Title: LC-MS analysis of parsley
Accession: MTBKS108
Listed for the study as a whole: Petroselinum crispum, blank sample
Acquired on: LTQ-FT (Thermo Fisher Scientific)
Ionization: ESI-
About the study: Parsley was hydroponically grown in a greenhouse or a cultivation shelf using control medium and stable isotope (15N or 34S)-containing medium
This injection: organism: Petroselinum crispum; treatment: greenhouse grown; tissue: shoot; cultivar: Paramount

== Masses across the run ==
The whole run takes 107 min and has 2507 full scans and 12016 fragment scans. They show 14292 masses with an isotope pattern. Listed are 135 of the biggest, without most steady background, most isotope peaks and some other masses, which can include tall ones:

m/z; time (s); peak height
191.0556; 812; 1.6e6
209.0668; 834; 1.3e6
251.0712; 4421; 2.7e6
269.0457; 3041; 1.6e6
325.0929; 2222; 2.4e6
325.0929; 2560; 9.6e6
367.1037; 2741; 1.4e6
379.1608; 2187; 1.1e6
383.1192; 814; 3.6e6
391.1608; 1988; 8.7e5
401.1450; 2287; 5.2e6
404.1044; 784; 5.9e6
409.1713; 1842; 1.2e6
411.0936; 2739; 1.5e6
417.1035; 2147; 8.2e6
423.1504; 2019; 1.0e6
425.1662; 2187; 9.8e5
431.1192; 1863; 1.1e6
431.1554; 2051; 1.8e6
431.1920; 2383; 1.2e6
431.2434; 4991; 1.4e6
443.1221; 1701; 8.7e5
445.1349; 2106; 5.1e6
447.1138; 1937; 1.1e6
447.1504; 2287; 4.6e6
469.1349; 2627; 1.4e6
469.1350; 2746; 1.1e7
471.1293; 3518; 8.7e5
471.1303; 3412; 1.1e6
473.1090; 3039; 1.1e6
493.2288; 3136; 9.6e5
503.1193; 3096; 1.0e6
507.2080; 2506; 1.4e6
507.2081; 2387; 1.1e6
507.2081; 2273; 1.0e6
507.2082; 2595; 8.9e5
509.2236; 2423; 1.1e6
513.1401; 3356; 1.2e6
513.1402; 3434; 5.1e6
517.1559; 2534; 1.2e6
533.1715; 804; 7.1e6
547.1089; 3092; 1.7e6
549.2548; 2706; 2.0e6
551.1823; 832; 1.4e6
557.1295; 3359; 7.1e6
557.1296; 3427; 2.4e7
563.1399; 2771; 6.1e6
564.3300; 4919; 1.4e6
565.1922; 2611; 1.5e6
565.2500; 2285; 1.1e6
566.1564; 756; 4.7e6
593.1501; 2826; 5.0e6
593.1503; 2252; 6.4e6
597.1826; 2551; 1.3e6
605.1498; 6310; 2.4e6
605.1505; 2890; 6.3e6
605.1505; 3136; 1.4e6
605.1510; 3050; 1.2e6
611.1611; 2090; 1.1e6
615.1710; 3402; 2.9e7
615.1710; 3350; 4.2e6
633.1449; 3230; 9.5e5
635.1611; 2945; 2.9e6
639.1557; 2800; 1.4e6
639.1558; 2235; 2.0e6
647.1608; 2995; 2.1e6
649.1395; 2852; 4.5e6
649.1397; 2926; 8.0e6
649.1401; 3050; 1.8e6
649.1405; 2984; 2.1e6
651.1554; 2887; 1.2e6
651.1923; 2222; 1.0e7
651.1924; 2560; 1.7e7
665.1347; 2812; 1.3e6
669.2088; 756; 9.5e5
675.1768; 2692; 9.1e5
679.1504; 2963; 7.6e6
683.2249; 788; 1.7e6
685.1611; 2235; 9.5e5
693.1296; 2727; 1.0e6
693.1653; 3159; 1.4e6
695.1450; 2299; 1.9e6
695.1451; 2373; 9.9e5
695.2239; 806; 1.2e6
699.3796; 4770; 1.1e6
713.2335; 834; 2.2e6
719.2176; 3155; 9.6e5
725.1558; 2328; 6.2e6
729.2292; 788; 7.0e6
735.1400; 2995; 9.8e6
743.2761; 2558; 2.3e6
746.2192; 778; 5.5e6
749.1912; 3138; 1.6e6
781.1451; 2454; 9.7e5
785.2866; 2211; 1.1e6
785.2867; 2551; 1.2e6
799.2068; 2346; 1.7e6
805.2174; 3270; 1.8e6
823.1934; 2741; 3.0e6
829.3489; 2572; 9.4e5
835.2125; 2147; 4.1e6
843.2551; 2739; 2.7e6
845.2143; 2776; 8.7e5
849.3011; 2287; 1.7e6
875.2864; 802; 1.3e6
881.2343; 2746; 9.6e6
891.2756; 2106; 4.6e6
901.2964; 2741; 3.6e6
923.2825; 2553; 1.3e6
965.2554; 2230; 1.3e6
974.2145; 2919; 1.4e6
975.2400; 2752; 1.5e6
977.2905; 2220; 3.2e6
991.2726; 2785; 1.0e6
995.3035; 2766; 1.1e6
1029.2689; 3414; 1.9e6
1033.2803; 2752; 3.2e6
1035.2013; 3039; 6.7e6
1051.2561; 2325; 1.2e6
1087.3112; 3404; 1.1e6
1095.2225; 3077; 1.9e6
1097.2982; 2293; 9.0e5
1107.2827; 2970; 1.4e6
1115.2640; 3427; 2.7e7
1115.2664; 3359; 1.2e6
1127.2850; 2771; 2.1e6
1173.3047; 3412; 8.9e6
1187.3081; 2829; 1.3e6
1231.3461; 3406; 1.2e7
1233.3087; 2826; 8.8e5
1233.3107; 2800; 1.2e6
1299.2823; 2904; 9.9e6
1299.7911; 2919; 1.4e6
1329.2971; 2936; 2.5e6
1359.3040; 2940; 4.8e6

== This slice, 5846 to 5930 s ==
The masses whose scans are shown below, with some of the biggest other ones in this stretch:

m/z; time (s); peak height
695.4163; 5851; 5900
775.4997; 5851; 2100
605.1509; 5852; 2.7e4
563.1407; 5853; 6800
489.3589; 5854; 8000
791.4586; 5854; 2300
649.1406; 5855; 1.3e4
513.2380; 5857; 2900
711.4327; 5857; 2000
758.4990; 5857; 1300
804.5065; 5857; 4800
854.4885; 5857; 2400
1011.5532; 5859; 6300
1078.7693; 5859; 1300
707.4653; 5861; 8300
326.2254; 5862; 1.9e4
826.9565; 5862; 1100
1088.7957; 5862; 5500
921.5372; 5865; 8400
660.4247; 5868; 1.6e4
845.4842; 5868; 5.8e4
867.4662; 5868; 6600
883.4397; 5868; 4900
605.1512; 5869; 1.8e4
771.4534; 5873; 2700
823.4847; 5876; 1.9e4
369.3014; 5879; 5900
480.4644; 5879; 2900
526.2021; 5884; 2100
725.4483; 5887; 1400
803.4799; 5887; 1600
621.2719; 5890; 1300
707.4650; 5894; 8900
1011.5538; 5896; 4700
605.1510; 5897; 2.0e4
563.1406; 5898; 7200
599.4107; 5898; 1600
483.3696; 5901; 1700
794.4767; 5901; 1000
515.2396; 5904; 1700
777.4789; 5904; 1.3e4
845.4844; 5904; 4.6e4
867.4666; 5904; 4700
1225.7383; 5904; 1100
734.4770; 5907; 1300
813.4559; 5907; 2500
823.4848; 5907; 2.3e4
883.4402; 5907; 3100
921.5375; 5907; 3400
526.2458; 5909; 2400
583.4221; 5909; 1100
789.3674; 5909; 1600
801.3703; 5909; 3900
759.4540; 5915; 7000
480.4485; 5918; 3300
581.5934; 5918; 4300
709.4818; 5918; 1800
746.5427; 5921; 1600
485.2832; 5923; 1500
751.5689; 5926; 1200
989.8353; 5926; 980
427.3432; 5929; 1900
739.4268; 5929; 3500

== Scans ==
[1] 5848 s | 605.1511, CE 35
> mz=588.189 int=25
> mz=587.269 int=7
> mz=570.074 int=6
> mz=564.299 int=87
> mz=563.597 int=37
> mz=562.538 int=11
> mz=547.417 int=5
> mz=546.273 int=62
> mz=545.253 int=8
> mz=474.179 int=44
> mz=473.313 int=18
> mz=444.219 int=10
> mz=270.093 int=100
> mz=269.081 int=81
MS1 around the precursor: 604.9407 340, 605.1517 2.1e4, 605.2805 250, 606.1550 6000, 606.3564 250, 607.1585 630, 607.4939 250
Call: Ion formula probably C28H29O15-. Much of the strong signal is not assigned to this ion.

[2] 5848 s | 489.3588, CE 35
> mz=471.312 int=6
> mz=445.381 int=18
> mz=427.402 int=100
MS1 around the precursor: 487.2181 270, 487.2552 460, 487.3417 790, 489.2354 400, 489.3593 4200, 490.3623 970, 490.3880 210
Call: Ion formula probably C30H49O5-. A better scan would help confirm this. Much of the strong signal is not assigned to this ion.

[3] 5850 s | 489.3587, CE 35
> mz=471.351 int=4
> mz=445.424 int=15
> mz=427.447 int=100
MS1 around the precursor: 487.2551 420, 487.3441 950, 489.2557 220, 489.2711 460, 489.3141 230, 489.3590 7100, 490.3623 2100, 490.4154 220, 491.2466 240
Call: Ion formula probably C30H49O5-. Much of the strong signal is not assigned to this ion.

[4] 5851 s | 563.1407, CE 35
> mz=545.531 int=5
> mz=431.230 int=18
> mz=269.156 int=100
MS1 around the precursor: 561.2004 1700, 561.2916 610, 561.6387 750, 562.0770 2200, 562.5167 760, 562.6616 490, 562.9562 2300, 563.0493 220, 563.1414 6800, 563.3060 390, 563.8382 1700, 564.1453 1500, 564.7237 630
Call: Ion formula probably C26H27O14-. A better scan would help confirm this.
Annotated peaks: 269.156 C18H21O2-

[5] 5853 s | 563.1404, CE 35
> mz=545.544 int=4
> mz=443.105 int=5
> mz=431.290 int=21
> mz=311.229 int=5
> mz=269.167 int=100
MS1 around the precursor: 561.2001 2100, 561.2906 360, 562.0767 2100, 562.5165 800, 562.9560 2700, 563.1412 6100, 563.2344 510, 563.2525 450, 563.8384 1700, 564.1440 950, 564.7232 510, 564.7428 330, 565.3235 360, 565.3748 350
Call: Ion formula probably C26H27O14-. A better scan would help confirm this. Much of the strong signal is not assigned to this ion. The spectrum may be mixed.

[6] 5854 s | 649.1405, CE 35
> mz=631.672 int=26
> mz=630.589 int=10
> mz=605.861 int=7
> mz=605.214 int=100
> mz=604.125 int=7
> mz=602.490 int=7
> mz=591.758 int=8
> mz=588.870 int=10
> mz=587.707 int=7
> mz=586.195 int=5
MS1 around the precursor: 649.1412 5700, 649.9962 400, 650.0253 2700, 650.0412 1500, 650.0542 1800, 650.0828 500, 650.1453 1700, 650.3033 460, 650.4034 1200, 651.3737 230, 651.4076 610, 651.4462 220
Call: Ion formula probably C29H29O17-. Much of the strong signal is not assigned to this ion.

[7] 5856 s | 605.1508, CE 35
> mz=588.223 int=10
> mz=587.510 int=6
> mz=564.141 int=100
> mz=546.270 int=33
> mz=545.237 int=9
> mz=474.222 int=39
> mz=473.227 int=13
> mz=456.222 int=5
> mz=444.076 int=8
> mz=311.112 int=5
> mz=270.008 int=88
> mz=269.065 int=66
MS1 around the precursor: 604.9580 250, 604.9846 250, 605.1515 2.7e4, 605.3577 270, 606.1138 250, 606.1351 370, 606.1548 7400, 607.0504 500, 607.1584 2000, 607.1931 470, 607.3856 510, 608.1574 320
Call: Ion formula probably C28H29O15-. Much of the strong signal is not assigned to this ion.

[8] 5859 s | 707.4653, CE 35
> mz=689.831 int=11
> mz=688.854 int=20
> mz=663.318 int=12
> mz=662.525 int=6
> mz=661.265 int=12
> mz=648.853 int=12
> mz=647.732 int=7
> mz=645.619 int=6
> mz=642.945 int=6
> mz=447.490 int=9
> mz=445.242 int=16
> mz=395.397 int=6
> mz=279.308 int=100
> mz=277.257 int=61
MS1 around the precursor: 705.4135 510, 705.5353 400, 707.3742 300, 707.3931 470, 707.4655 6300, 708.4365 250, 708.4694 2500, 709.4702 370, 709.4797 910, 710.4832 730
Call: Ion formula probably C40H68O8P-. A better scan would help confirm this. Much of the strong signal is not assigned to this ion.

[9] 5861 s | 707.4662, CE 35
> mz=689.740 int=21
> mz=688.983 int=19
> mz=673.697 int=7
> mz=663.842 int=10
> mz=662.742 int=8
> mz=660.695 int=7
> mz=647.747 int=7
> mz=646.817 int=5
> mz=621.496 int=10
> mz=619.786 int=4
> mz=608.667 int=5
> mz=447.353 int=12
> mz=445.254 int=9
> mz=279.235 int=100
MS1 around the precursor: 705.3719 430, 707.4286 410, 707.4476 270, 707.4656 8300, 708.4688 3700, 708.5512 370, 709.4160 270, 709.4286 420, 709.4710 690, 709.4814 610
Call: Ion formula probably C40H68O8P-.

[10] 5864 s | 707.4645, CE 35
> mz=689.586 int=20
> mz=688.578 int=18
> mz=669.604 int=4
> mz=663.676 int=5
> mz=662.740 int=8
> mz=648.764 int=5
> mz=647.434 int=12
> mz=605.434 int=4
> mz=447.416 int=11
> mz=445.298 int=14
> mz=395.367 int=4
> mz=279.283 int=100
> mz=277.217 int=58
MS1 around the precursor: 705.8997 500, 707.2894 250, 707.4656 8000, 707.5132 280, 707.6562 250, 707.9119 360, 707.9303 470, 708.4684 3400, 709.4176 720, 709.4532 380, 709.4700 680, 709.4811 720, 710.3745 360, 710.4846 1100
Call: Ion formula probably C40H68O8P-. A better scan would help confirm this. Much of the strong signal is not assigned to this ion.

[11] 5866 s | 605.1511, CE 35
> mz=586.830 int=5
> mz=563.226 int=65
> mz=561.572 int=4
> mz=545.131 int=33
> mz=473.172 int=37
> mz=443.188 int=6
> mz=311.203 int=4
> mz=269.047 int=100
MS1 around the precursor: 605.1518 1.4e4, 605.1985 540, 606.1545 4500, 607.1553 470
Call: Ion formula probably C28H29O15-.

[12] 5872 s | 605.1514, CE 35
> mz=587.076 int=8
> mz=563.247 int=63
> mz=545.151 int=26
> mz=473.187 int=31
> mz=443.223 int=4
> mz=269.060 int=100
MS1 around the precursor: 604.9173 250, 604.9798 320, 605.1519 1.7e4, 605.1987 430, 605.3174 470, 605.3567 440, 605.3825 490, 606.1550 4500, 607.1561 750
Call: Ion formula probably C28H29O15-.

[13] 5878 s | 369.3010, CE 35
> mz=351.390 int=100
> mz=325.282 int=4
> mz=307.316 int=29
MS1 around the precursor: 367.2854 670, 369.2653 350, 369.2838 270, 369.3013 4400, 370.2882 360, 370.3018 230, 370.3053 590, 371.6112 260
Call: Ion formula probably C22H41O4-. Much of the strong signal is not assigned to this ion.

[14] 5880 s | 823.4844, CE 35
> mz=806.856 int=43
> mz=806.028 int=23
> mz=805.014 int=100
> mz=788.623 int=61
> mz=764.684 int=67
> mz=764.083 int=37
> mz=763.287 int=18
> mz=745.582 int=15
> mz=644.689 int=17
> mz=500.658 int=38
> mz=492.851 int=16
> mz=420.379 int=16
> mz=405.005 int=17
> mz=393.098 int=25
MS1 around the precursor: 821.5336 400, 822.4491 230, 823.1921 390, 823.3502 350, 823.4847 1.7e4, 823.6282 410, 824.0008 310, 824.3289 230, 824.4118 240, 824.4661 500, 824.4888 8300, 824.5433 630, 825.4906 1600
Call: Ion formula probably C44H71O14-. Much of the strong signal is not assigned to this ion.

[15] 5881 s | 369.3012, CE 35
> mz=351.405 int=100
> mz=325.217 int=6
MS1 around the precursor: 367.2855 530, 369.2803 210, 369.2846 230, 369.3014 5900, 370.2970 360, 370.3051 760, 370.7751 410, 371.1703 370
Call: Ion formula probably C22H41O4-. A better scan would help confirm this. Much of the strong signal is not assigned to this ion.

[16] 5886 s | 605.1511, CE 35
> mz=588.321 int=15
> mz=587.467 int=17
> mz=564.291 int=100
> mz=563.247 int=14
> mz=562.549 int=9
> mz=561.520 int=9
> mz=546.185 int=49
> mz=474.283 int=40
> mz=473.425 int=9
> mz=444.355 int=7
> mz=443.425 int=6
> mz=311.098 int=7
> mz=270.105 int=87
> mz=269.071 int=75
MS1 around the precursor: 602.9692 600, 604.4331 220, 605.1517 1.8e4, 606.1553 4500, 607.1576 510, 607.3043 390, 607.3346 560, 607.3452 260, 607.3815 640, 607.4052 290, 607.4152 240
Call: Ion formula probably C28H29O15-. Much of the strong signal is not assigned to this ion.

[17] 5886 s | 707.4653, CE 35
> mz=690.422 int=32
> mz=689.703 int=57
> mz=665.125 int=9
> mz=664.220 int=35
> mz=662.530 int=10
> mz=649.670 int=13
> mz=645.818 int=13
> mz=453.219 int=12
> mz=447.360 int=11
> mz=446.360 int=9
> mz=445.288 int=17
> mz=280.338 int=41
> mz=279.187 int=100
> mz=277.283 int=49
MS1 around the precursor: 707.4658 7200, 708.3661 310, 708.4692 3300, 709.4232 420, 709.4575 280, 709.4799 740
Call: Ion formula probably C40H68O8P-. A better scan would help confirm this. Much of the strong signal is not assigned to this ion.

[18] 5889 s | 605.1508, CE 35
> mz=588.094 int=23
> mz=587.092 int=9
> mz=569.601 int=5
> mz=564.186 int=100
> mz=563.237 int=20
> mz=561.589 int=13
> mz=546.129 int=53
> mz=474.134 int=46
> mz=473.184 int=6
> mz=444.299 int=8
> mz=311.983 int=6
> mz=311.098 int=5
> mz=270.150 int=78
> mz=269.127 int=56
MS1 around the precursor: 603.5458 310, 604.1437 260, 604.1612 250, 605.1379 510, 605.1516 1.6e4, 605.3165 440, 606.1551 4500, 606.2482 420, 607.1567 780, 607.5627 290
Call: Ion formula probably C28H29O15-. A better scan would help confirm this. Much of the strong signal is not assigned to this ion.

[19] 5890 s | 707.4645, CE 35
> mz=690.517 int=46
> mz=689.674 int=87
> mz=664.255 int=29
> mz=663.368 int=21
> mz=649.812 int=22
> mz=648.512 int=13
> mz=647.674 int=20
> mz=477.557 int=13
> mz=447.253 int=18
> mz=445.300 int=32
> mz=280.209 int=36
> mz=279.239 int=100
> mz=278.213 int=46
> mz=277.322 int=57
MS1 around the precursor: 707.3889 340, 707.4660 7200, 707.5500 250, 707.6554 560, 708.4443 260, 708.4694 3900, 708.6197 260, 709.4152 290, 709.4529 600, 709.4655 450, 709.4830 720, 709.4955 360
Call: Ion formula probably C40H68O8P-. Much of the strong signal is not assigned to this ion.

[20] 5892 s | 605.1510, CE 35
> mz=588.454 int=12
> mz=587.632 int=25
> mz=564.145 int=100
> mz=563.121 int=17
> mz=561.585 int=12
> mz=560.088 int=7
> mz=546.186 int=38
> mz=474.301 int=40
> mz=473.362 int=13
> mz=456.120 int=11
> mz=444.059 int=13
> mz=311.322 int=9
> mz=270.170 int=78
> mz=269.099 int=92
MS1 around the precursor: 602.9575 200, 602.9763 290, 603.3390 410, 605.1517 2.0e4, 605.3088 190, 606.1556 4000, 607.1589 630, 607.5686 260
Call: Ion formula probably C28H29O15-. A better scan would help confirm this. Much of the strong signal is not assigned to this ion.

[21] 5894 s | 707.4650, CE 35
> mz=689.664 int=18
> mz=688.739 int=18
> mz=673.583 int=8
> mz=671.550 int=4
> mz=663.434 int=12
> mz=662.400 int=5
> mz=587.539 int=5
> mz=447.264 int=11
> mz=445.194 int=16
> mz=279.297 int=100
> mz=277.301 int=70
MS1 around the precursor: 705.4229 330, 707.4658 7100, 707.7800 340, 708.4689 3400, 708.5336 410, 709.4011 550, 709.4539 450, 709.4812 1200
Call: Ion formula probably C40H68O8P-. A better scan would help confirm this. Much of the strong signal is not assigned to this ion.

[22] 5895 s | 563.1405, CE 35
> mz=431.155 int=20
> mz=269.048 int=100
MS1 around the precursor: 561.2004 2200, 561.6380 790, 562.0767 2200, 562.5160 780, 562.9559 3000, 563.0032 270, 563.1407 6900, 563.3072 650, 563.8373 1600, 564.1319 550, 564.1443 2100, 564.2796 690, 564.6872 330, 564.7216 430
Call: Composition C26H27O14-; not identified further. A better scan would help confirm this.

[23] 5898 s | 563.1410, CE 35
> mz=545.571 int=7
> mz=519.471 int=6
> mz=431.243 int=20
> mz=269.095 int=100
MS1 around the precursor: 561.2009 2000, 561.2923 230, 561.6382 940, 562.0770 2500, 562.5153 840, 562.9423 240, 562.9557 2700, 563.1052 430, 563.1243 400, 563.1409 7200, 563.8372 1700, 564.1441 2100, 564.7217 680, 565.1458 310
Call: Ion formula probably C26H27O14-. A better scan would help confirm this.

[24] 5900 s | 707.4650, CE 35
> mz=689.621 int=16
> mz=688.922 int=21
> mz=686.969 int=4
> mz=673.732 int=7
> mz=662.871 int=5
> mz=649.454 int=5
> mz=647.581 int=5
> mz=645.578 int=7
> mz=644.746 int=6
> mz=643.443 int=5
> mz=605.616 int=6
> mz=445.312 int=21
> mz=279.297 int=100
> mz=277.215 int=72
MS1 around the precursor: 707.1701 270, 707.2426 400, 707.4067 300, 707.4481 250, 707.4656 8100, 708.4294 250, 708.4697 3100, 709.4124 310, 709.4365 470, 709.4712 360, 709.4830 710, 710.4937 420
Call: Ion formula probably C40H68O8P-. Much of the strong signal is not assigned to this ion.

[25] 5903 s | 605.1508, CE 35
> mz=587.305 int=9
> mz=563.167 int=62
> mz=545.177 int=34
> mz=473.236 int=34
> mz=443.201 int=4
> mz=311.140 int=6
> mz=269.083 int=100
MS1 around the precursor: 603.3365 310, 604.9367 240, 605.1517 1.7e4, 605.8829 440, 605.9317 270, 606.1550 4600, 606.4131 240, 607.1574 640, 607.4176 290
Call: Ion formula probably C28H29O15-. A better scan would help confirm this. Much of the strong signal is not assigned to this ion.

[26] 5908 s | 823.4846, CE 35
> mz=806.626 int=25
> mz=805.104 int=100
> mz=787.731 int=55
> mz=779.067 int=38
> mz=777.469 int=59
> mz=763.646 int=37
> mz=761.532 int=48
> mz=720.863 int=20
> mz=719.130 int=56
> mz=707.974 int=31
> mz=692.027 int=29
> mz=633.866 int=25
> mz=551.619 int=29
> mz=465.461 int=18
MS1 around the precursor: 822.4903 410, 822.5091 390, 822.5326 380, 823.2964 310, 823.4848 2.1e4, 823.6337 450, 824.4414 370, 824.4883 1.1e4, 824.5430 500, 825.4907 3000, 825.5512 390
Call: Ion formula probably C44H71O14-. Much of the strong signal is not assigned to this ion.

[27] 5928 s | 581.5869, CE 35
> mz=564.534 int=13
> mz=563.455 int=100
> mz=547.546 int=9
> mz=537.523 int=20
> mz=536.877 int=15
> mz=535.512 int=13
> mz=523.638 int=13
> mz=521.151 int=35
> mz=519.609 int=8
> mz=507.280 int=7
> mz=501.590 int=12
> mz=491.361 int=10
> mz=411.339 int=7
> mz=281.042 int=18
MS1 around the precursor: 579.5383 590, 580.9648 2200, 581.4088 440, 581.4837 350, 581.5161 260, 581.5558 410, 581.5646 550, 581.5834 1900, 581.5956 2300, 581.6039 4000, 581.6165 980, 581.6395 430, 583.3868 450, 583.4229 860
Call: Ion formula probably C38H77O3-. Much of the strong signal is not assigned to this ion. The spectrum may be mixed.

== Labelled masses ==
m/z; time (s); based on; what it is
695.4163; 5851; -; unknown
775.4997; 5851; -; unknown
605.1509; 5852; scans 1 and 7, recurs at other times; tentatively C28H29O15- (the spectrum may be mixed) (perhaps background, or a peak's tail)
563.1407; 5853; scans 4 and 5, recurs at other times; tentatively C26H27O14- (perhaps background, or a peak's tail)
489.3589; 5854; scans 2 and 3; tentatively C30H49O5- (the spectrum may be mixed)
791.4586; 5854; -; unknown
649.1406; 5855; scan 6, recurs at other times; tentatively C29H29O17- (the spectrum may be mixed) (perhaps background, or a peak's tail)
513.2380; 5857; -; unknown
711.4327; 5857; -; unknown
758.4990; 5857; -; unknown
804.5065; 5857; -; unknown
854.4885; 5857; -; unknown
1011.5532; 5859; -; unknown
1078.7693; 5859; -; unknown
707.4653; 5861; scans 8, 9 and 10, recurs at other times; tentatively C40H68O8P- (the spectrum may be mixed) (perhaps background, or a peak's tail)
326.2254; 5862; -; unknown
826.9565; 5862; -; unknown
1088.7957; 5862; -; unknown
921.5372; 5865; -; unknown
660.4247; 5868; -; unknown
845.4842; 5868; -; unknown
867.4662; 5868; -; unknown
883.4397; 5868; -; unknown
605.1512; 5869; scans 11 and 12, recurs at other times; tentatively C28H29O15- (perhaps background, or a peak's tail)
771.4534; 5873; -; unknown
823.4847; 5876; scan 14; tentatively C44H71O14- (the spectrum may be mixed)
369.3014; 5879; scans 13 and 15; tentatively C22H41O4- (the spectrum may be mixed)
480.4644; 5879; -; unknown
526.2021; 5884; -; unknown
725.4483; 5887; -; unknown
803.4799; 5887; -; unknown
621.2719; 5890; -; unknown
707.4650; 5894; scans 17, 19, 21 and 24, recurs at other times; tentatively C40H68O8P- (the spectrum may be mixed) (perhaps background, or a peak's tail)
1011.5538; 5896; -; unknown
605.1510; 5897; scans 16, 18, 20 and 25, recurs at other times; tentatively C28H29O15- (the spectrum may be mixed) (perhaps background, or a peak's tail)
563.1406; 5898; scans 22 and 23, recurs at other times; probably C26H27O14- (perhaps background, or a peak's tail)
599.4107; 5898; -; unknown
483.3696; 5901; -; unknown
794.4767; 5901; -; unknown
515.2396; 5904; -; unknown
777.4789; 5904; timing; probably [M-H]- of the molecule that gives 823.4848 (tentatively C43H70O12)
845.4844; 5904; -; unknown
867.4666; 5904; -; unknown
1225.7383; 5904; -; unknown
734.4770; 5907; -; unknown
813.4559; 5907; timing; probably [M+Cl]- of the molecule that gives 823.4848 (tentatively C43H70O12)
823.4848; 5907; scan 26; tentatively C44H71O14- (the spectrum may be mixed), which with 777.4789 and 813.4559 fits [M+HCOO]- of C43H70O12
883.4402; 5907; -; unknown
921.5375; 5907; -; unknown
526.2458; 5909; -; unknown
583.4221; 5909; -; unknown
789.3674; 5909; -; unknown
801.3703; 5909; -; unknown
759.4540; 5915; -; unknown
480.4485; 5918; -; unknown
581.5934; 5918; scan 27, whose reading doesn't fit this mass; unknown
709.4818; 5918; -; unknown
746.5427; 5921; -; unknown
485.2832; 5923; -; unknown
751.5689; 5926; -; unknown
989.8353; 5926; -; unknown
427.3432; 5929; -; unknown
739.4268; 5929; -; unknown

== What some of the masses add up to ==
- At 5907 s, 3 masses probably come from one molecule, C43H70O12: 823.4848 [M+HCOO]-, 777.4789 [M-H]- and 813.4559 [M+Cl]-.